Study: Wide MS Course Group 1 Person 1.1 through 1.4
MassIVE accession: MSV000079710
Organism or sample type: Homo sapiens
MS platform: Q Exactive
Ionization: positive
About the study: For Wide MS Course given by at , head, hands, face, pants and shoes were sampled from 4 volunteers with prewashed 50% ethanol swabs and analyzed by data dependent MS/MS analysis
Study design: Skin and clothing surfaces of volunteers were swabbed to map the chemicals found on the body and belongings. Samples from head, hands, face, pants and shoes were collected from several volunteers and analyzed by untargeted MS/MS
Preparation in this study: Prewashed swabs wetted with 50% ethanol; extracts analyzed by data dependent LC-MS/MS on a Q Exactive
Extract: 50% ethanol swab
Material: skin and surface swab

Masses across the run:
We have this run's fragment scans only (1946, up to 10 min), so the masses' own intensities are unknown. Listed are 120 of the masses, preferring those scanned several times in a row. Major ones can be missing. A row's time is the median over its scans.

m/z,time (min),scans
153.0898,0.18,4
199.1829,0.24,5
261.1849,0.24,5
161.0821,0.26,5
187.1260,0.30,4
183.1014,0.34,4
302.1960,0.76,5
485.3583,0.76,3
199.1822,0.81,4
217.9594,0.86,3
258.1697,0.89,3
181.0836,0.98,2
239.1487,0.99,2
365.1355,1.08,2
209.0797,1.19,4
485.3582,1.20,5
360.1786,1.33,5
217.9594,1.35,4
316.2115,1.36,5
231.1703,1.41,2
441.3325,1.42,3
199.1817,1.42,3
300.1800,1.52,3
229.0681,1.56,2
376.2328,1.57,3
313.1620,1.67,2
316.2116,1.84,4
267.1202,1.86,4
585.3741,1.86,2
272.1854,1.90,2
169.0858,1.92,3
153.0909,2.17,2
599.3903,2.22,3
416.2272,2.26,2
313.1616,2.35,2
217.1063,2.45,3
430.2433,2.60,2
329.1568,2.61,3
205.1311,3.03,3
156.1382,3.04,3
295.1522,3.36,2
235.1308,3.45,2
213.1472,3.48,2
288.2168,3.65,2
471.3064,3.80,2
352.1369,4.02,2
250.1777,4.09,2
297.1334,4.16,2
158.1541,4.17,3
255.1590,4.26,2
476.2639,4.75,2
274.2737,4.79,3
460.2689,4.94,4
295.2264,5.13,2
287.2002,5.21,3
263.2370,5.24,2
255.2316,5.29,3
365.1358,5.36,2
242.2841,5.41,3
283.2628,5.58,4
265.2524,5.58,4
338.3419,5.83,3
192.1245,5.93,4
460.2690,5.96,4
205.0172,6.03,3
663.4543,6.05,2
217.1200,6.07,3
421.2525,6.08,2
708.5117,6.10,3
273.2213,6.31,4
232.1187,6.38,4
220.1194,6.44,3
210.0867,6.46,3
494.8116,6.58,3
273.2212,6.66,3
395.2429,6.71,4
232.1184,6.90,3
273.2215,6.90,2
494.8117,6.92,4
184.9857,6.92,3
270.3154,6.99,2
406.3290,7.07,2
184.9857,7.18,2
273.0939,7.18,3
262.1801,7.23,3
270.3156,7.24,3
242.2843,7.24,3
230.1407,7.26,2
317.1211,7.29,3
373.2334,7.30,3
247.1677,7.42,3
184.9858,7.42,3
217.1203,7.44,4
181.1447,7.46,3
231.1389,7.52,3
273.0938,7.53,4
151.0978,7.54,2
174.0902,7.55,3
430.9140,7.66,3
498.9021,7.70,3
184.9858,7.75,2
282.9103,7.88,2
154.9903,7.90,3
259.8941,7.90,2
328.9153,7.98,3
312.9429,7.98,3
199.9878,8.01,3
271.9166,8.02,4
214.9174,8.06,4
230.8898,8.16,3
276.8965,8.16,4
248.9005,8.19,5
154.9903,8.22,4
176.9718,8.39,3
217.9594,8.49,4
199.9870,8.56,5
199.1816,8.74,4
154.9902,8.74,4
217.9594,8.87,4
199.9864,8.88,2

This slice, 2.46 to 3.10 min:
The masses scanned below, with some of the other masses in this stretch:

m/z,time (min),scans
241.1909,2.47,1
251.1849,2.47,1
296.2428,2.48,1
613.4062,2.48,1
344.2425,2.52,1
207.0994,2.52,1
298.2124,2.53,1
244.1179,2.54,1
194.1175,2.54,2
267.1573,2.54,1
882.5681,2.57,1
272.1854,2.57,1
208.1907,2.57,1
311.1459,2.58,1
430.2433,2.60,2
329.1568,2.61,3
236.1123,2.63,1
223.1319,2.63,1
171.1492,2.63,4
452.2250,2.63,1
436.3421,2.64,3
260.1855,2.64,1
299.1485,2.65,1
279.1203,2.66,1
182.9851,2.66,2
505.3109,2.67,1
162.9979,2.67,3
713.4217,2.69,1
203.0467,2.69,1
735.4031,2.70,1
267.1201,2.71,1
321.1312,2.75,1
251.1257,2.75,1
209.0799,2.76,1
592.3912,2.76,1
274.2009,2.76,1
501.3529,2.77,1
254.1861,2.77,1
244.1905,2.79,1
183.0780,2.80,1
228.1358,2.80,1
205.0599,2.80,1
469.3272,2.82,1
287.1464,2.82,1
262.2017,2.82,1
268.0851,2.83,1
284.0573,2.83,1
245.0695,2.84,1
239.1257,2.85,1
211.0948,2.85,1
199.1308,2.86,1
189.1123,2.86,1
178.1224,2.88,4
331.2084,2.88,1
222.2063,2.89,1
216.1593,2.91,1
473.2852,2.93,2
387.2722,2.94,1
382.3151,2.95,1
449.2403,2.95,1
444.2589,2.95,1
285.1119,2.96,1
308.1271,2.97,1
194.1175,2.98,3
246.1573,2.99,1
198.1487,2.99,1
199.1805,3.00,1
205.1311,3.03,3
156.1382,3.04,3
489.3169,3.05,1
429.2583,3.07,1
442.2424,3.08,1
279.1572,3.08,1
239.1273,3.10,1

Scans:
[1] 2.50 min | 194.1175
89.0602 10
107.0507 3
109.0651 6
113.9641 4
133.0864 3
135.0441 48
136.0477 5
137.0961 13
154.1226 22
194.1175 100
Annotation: Likely formula C11H15NO2 ([M+H]+, ion C11H16NO2+). (p = 0.83).
Annotated peaks:
  109.0651 C7H9O+
  135.0441 C8H7O2+
  137.0961 C9H13O+
  194.1175 C11H16NO2+ precursor

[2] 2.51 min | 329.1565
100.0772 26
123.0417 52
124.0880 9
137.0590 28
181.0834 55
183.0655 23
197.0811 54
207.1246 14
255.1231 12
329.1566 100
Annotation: Best ion formula, uncertain: C14H26NaO7+. A better scan would help confirm this.

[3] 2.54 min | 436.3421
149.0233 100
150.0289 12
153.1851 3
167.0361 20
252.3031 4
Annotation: Best ion formula, uncertain: C26H46NO4+. A better scan would help confirm this. (p = 0.72).
Possible structures for C26H42O4 [M+NH4]+ (probability):
  0.13 Dinonyl phthalate, CCCCCCCCCOC(=O)c1ccccc1C(=O)OCCCCCCCCC
  0.04 2-octadecoxycarbonylbenzoic acid, CCCCCCCCCCCCCCCCCCOC(=O)c1ccccc1C(=O)O
  0.83 not listed
Annotated peaks:
  149.0233 C8H5O3+

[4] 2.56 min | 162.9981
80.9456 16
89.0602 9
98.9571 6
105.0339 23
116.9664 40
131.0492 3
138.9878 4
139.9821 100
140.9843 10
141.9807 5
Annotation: Reads as inorganic or metal-containing ion. (p = 0.80)

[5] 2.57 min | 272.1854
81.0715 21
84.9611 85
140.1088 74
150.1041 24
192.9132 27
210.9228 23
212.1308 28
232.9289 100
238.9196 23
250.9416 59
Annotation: Best ion formula, uncertain: C14H26NO4+. The call may need more than this one scan. Some main peaks are unassigned, so the spectrum may be mixed.

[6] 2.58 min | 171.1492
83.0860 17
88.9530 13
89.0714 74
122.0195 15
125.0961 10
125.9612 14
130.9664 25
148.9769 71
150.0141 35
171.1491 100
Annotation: Best ion formula, uncertain: C9H19N2O+.

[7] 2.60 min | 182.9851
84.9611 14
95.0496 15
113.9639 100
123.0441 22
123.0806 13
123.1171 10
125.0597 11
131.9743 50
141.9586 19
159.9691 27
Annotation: Likely iron adduct ion: FeC5H7N2O2+. (p = 0.78)

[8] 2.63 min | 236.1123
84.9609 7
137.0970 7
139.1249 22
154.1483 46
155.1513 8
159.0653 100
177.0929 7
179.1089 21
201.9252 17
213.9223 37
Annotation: Best ion formula, uncertain: C9H18NO6+. The call may need more than this one scan.

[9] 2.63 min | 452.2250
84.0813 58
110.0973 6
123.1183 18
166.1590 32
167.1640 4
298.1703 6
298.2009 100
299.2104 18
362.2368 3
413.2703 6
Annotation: Tentatively COC(=O)CCC(=O)OCCN1C(C)(C)CC(OC(=O)CCC(=O)OC)CC1(C)C (C21H35NO8, [M+Na]+). (p = 0.52).
Possible structures for C21H35NO8 [M+Na]+ (probability):
  0.52 COC(=O)CCC(=O)OCCN1C(C)(C)CC(OC(=O)CCC(=O)OC)CC1(C)C
  0.48 not listed
Annotated peaks:
  84.0813 C5H10N+
  110.0973 C7H12N+
  166.1590 C11H20N+
  298.2009 C14H29NNaO4+

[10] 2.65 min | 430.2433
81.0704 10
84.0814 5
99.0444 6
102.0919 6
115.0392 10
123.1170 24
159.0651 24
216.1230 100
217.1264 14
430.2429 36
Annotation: Elutes with scan 9, and the two masses fit one molecule, C21H35NO8, as [M+Na]+ there and [M+H]+ here. Likely COC(=O)CCC(=O)OCCN1C(C)(C)CC(OC(=O)CCC(=O)OC)CC1(C)C (C21H35NO8, [M+H]+). (p = 0.78). Class: Carboxylic acids and derivatives.
Possible structures for C21H35NO8 [M+H]+ (probability):
  0.78 COC(=O)CCC(=O)OCCN1C(C)(C)CC(OC(=O)CCC(=O)OC)CC1(C)C
  0.22 not listed
Annotated peaks:
  81.0704 C6H9+
  84.0814 C5H10N+ tetrahydropyridinium (piperidine type)
  99.0444 C5H7O2+
  102.0919 C5H12NO+
  115.0392 C5H7O3+ from *C(=O)CCC(=O)OC
  123.1170 C9H15+
  159.0651 C7H11O4+ from *CCOC(=O)CCC(=O)OC
  216.1230 C10H18NO4+
  430.2429 C21H36NO8+ precursor

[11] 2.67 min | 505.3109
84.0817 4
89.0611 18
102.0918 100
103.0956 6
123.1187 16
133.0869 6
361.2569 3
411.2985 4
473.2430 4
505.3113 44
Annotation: By mass alone: 133.0869 C6H13O3+, 102.0918 C5H12NO+. No formula scored well. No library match.

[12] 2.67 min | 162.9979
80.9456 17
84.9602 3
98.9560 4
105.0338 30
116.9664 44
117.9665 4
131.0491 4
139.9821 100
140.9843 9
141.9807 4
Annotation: Reads as inorganic or metal-containing ion. (p = 0.80)

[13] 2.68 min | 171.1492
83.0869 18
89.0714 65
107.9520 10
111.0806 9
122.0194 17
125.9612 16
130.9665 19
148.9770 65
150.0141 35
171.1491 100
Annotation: Best ion formula, uncertain: C9H19N2O+.

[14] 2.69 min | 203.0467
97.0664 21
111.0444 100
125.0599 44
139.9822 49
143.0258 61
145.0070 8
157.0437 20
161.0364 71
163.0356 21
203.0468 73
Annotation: Best ion formula, uncertain: C9H12ClO3+. (p = 0.51).
Annotated peaks:
  111.0444 C6H7O2+
  125.0599 C7H9O2+
  143.0258 C7H8ClO+
  161.0364 C7H10ClO2+
  203.0468 C9H12ClO3+ precursor

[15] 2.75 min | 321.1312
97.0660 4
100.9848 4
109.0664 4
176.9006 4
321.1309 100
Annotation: Likely formula C15H22O6 ([M+Na]+, ion C15H22NaO6+). Another ion of the same compound would help confirm this. (p = 0.86).
Annotated peaks:
  97.0660 C6H9O+
  321.1309 C15H22NaO6+ precursor

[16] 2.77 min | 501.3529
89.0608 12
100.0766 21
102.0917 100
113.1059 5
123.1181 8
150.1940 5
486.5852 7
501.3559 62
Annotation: By mass alone: 102.0917 C5H12NO+, 100.0766 C5H10NO+. Candidate ion formulas, none certain: C26H49N2O7+, score 0.21. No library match.

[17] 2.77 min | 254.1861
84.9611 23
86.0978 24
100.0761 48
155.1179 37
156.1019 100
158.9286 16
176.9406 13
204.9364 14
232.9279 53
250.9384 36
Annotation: By mass alone: 100.0761 C5H10NO+. No formula scored well. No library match.

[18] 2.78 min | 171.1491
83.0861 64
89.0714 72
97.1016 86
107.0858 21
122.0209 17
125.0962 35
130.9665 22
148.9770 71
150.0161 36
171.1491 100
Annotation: Likely formula C9H18N2O ([M+H]+, ion C9H19N2O+). (p = 0.89).
Possible structures for C9H18N2O [M+H]+ (probability):
  0.12 1-Cyclohexyl-3-ethylurea, CCNC(=O)NC1CCCCC1
  0.88 not listed
Annotated peaks:
  83.0861 C6H11+
  89.0714 C3H9N2O+
  97.1016 C7H13+
  107.0858 C8H11+
  125.0962 C8H13O+
  171.1491 C9H19N2O+ precursor

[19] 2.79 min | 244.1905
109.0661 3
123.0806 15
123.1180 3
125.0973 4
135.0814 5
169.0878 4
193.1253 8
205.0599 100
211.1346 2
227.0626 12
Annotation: Best ion formula, uncertain: C13H26NO3+. Some main peaks are unassigned, so the spectrum may be mixed.

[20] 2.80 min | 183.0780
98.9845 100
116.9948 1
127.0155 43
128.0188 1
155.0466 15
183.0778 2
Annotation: [M+H]+ of C6H15O4P; probably Triethyl phosphate, CCOP(=O)(OCC)OCC or a near isomer. (p = 0.76). Class: Organic phosphoric acids and derivatives.
Possible structures for C6H15O4P [M+H]+ (probability):
  0.49 Triethyl phosphate, CCOP(=O)(OCC)OCC
  0.51 not listed
Annotated peaks:
  98.9845 H4O4P+
  127.0155 C2H8O4P+
  155.0466 C4H12O4P+
  183.0778 C6H16O4P+ precursor

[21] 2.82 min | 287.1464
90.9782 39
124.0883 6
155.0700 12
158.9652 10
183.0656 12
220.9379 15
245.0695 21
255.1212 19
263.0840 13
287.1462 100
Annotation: Losses from the precursor: CH4O to 255.1212. No formula scored well. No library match.

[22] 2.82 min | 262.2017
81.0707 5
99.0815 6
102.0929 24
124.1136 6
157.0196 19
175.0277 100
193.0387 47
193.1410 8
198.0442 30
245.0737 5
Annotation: Best ion formula, uncertain: C13H28NO4+. A better scan would help confirm this. Some main peaks are unassigned, so the spectrum may be mixed.

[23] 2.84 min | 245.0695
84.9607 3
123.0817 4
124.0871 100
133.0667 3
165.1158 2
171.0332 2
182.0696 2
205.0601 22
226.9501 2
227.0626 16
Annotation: By mass alone: 124.0871 C6H10N3+. Candidate ion formulas, none certain: C8H13N4O3S+, score 0.22. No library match.

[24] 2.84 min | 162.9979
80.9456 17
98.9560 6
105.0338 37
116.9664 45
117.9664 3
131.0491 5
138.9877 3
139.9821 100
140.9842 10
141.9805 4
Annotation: Reads as inorganic or metal-containing ion. (p = 0.80)

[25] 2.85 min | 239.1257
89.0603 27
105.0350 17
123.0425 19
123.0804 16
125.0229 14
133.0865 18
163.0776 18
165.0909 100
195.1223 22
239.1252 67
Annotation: Best ion formula, uncertain: C11H20NaO4+. (p = 0.56).
Annotated peaks:
  89.0603 C4H9O2+
  123.0425 C5H8NaO2+
  123.0804 C8H11O+
  133.0865 C6H13O3+
  165.0909 C10H13O2+
  239.1252 C11H20NaO4+ precursor

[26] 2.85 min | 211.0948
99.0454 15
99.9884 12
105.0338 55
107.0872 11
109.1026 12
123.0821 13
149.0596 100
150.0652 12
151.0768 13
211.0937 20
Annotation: Best ion formula, uncertain: C9H16NaO4+. The call may need more than this one scan.

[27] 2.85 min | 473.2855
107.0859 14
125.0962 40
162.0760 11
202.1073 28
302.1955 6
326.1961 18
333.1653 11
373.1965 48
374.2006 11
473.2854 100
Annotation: By mass alone: 125.0962 C8H13O+, 107.0859 C8H11+. No formula scored well. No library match.

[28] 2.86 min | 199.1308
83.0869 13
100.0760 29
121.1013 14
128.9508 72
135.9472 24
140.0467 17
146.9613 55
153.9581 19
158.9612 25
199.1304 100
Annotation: No formula scored well. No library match.

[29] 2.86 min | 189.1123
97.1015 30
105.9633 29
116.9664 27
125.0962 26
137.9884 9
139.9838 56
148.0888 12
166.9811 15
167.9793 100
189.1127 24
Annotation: Best ion formula, uncertain: C9H17O4+. Some main peaks are unassigned, so the spectrum may be mixed.

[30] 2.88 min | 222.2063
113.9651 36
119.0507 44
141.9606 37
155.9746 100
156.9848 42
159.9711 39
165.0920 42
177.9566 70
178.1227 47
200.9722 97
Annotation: No formula scored well. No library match.

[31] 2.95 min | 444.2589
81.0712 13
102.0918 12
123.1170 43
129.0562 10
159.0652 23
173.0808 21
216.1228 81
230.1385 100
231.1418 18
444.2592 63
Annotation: Best ion formula, uncertain: C22H38NO8+. (p = 0.69).
Possible structures for C22H37NO8 [M+H]+ (probability):
  0.12 CCOC(=O)CCC(=O)OCCN1C(C)(C)CC(OC(=O)CCC(=O)OC)CC1(C)C (in silico)
  0.88 not listed
Annotated peaks:
  102.0918 C5H12NO+
  123.1170 C9H15+
  159.0652 C7H11O4+
  173.0808 C8H13O4+
  216.1228 C10H18NO4+
  230.1385 C11H20NO4+
  444.2592 C22H38NO8+ precursor

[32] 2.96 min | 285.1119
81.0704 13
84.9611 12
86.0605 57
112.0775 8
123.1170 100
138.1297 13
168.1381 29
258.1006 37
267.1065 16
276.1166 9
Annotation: Losses from the precursor: HCN to 258.1006. By mass alone: 86.0605 C4H8NO+, 81.0704 C6H9+. No formula scored well. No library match.

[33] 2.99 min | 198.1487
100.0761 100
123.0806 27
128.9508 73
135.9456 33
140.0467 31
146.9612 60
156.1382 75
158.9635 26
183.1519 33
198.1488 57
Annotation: Likely formula C11H19NO2 ([M+H]+, ion C11H20NO2+).

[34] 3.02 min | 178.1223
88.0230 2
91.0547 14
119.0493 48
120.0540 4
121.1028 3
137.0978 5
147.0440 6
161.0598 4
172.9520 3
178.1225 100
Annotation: The ion is C11H16NO+. (p = 1.00).
Annotated peaks:
  91.0547 C7H7+
  119.0493 C8H7O+
  178.1225 C11H16NO+ precursor

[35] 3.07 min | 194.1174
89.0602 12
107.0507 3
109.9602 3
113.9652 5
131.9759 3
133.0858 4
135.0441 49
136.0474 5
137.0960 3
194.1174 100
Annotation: The ion is C11H16NO2+. (p = 0.99).
Annotated peaks:
  135.0441 C8H7O2+
  137.0960 C9H13O+
  194.1174 C11H16NO2+ precursor

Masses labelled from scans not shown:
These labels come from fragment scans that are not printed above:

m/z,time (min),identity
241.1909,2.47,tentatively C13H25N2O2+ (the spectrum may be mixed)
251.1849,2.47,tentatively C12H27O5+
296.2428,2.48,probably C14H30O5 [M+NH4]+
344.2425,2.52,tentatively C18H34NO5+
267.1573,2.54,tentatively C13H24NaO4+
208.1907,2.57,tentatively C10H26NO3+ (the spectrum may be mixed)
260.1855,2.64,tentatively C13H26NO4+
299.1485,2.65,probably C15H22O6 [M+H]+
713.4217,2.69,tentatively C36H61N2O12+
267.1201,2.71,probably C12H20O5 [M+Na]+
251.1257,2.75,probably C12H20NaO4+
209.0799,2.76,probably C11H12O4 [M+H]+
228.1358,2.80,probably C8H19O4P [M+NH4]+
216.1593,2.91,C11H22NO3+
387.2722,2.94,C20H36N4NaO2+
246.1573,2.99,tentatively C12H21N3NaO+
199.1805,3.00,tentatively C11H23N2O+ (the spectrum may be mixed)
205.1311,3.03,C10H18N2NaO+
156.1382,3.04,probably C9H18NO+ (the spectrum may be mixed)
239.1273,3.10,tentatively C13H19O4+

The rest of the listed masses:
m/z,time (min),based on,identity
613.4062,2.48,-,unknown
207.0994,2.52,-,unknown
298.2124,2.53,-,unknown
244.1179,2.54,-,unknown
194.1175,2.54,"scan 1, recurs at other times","probably C11H15NO2 [M+H]+ (perhaps background, or a peak's tail)"
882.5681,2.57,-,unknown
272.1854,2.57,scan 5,tentatively C14H26NO4+ (the spectrum may be mixed)
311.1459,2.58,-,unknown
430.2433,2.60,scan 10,"likely COC(=O)CCC(=O)OCCN1C(C)(C)CC(OC(=O)CCC(=O)OC)CC1(C)C, C21H35NO8 [M+H]+, usually a lab contaminant"
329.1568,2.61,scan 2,tentatively C14H26NaO7+
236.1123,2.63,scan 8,tentatively C9H18NO6+
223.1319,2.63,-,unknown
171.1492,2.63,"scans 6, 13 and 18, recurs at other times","probably C9H18N2O [M+H]+ (perhaps background, or a peak's tail)"
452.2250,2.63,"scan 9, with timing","probably [M+Na]+ of the molecule that gives 430.2433 (C21H35NO8), usually a lab contaminant"
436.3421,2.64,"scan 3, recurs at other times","tentatively C26H46NO4+ (perhaps background, or a peak's tail)"
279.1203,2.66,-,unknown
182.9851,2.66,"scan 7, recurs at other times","probably an iron adduct ion (perhaps background, or a peak's tail)"
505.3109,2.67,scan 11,unknown
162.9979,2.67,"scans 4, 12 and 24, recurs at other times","probably an inorganic or metal-containing ion (perhaps background, or a peak's tail)"
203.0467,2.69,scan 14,tentatively C9H12ClO3+
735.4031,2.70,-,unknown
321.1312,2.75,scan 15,probably C15H22O6 [M+Na]+
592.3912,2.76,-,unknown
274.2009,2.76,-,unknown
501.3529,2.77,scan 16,unknown
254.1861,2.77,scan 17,unknown
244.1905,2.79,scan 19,tentatively C13H26NO3+ (the spectrum may be mixed)
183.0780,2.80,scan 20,"likely Triethyl phosphate or an isomer, C6H15O4P [M+H]+, usually a lab contaminant"
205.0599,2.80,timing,"probably [M+Na]+ of the molecule that gives 183.0780 (likely Triethyl phosphate or an isomer), usually a lab contaminant"
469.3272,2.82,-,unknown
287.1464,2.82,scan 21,unknown
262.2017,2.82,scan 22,tentatively C13H28NO4+ (the spectrum may be mixed)
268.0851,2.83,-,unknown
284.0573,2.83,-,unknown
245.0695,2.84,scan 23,unknown
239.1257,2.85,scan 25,tentatively C11H20NaO4+
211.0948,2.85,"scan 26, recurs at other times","tentatively C9H16NaO4+ (perhaps background, or a peak's tail)"
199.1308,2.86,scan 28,unknown
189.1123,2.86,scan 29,tentatively C9H17O4+ (the spectrum may be mixed)
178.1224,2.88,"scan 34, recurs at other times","C11H16NO+ (perhaps background, or a peak's tail)"
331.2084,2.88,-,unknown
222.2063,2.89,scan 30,unknown
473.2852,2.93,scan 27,unknown
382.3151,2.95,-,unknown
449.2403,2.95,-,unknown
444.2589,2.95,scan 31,tentatively C22H38NO8+
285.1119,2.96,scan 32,unknown
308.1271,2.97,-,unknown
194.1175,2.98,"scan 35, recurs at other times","C11H16NO2+ (perhaps background, or a peak's tail)"
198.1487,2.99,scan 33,probably C11H19NO2 [M+H]+
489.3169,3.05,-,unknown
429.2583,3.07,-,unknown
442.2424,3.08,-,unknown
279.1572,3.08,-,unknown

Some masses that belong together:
- At 2.60 min, 2 masses probably come from one molecule, likely COC(=O)CCC(=O)OCCN1C(C)(C)CC(OC(=O)CCC(=O)OC)CC1(C)C (C21H35NO8), usually a lab contaminant: 430.2433 [M+H]+ and 452.2250 [M+Na]+.
- At 2.80 min, 2 masses probably come from one molecule, likely Triethyl phosphate or an isomer (C6H15O4P), usually a lab contaminant: 183.0780 [M+H]+ and 205.0599 [M+Na]+.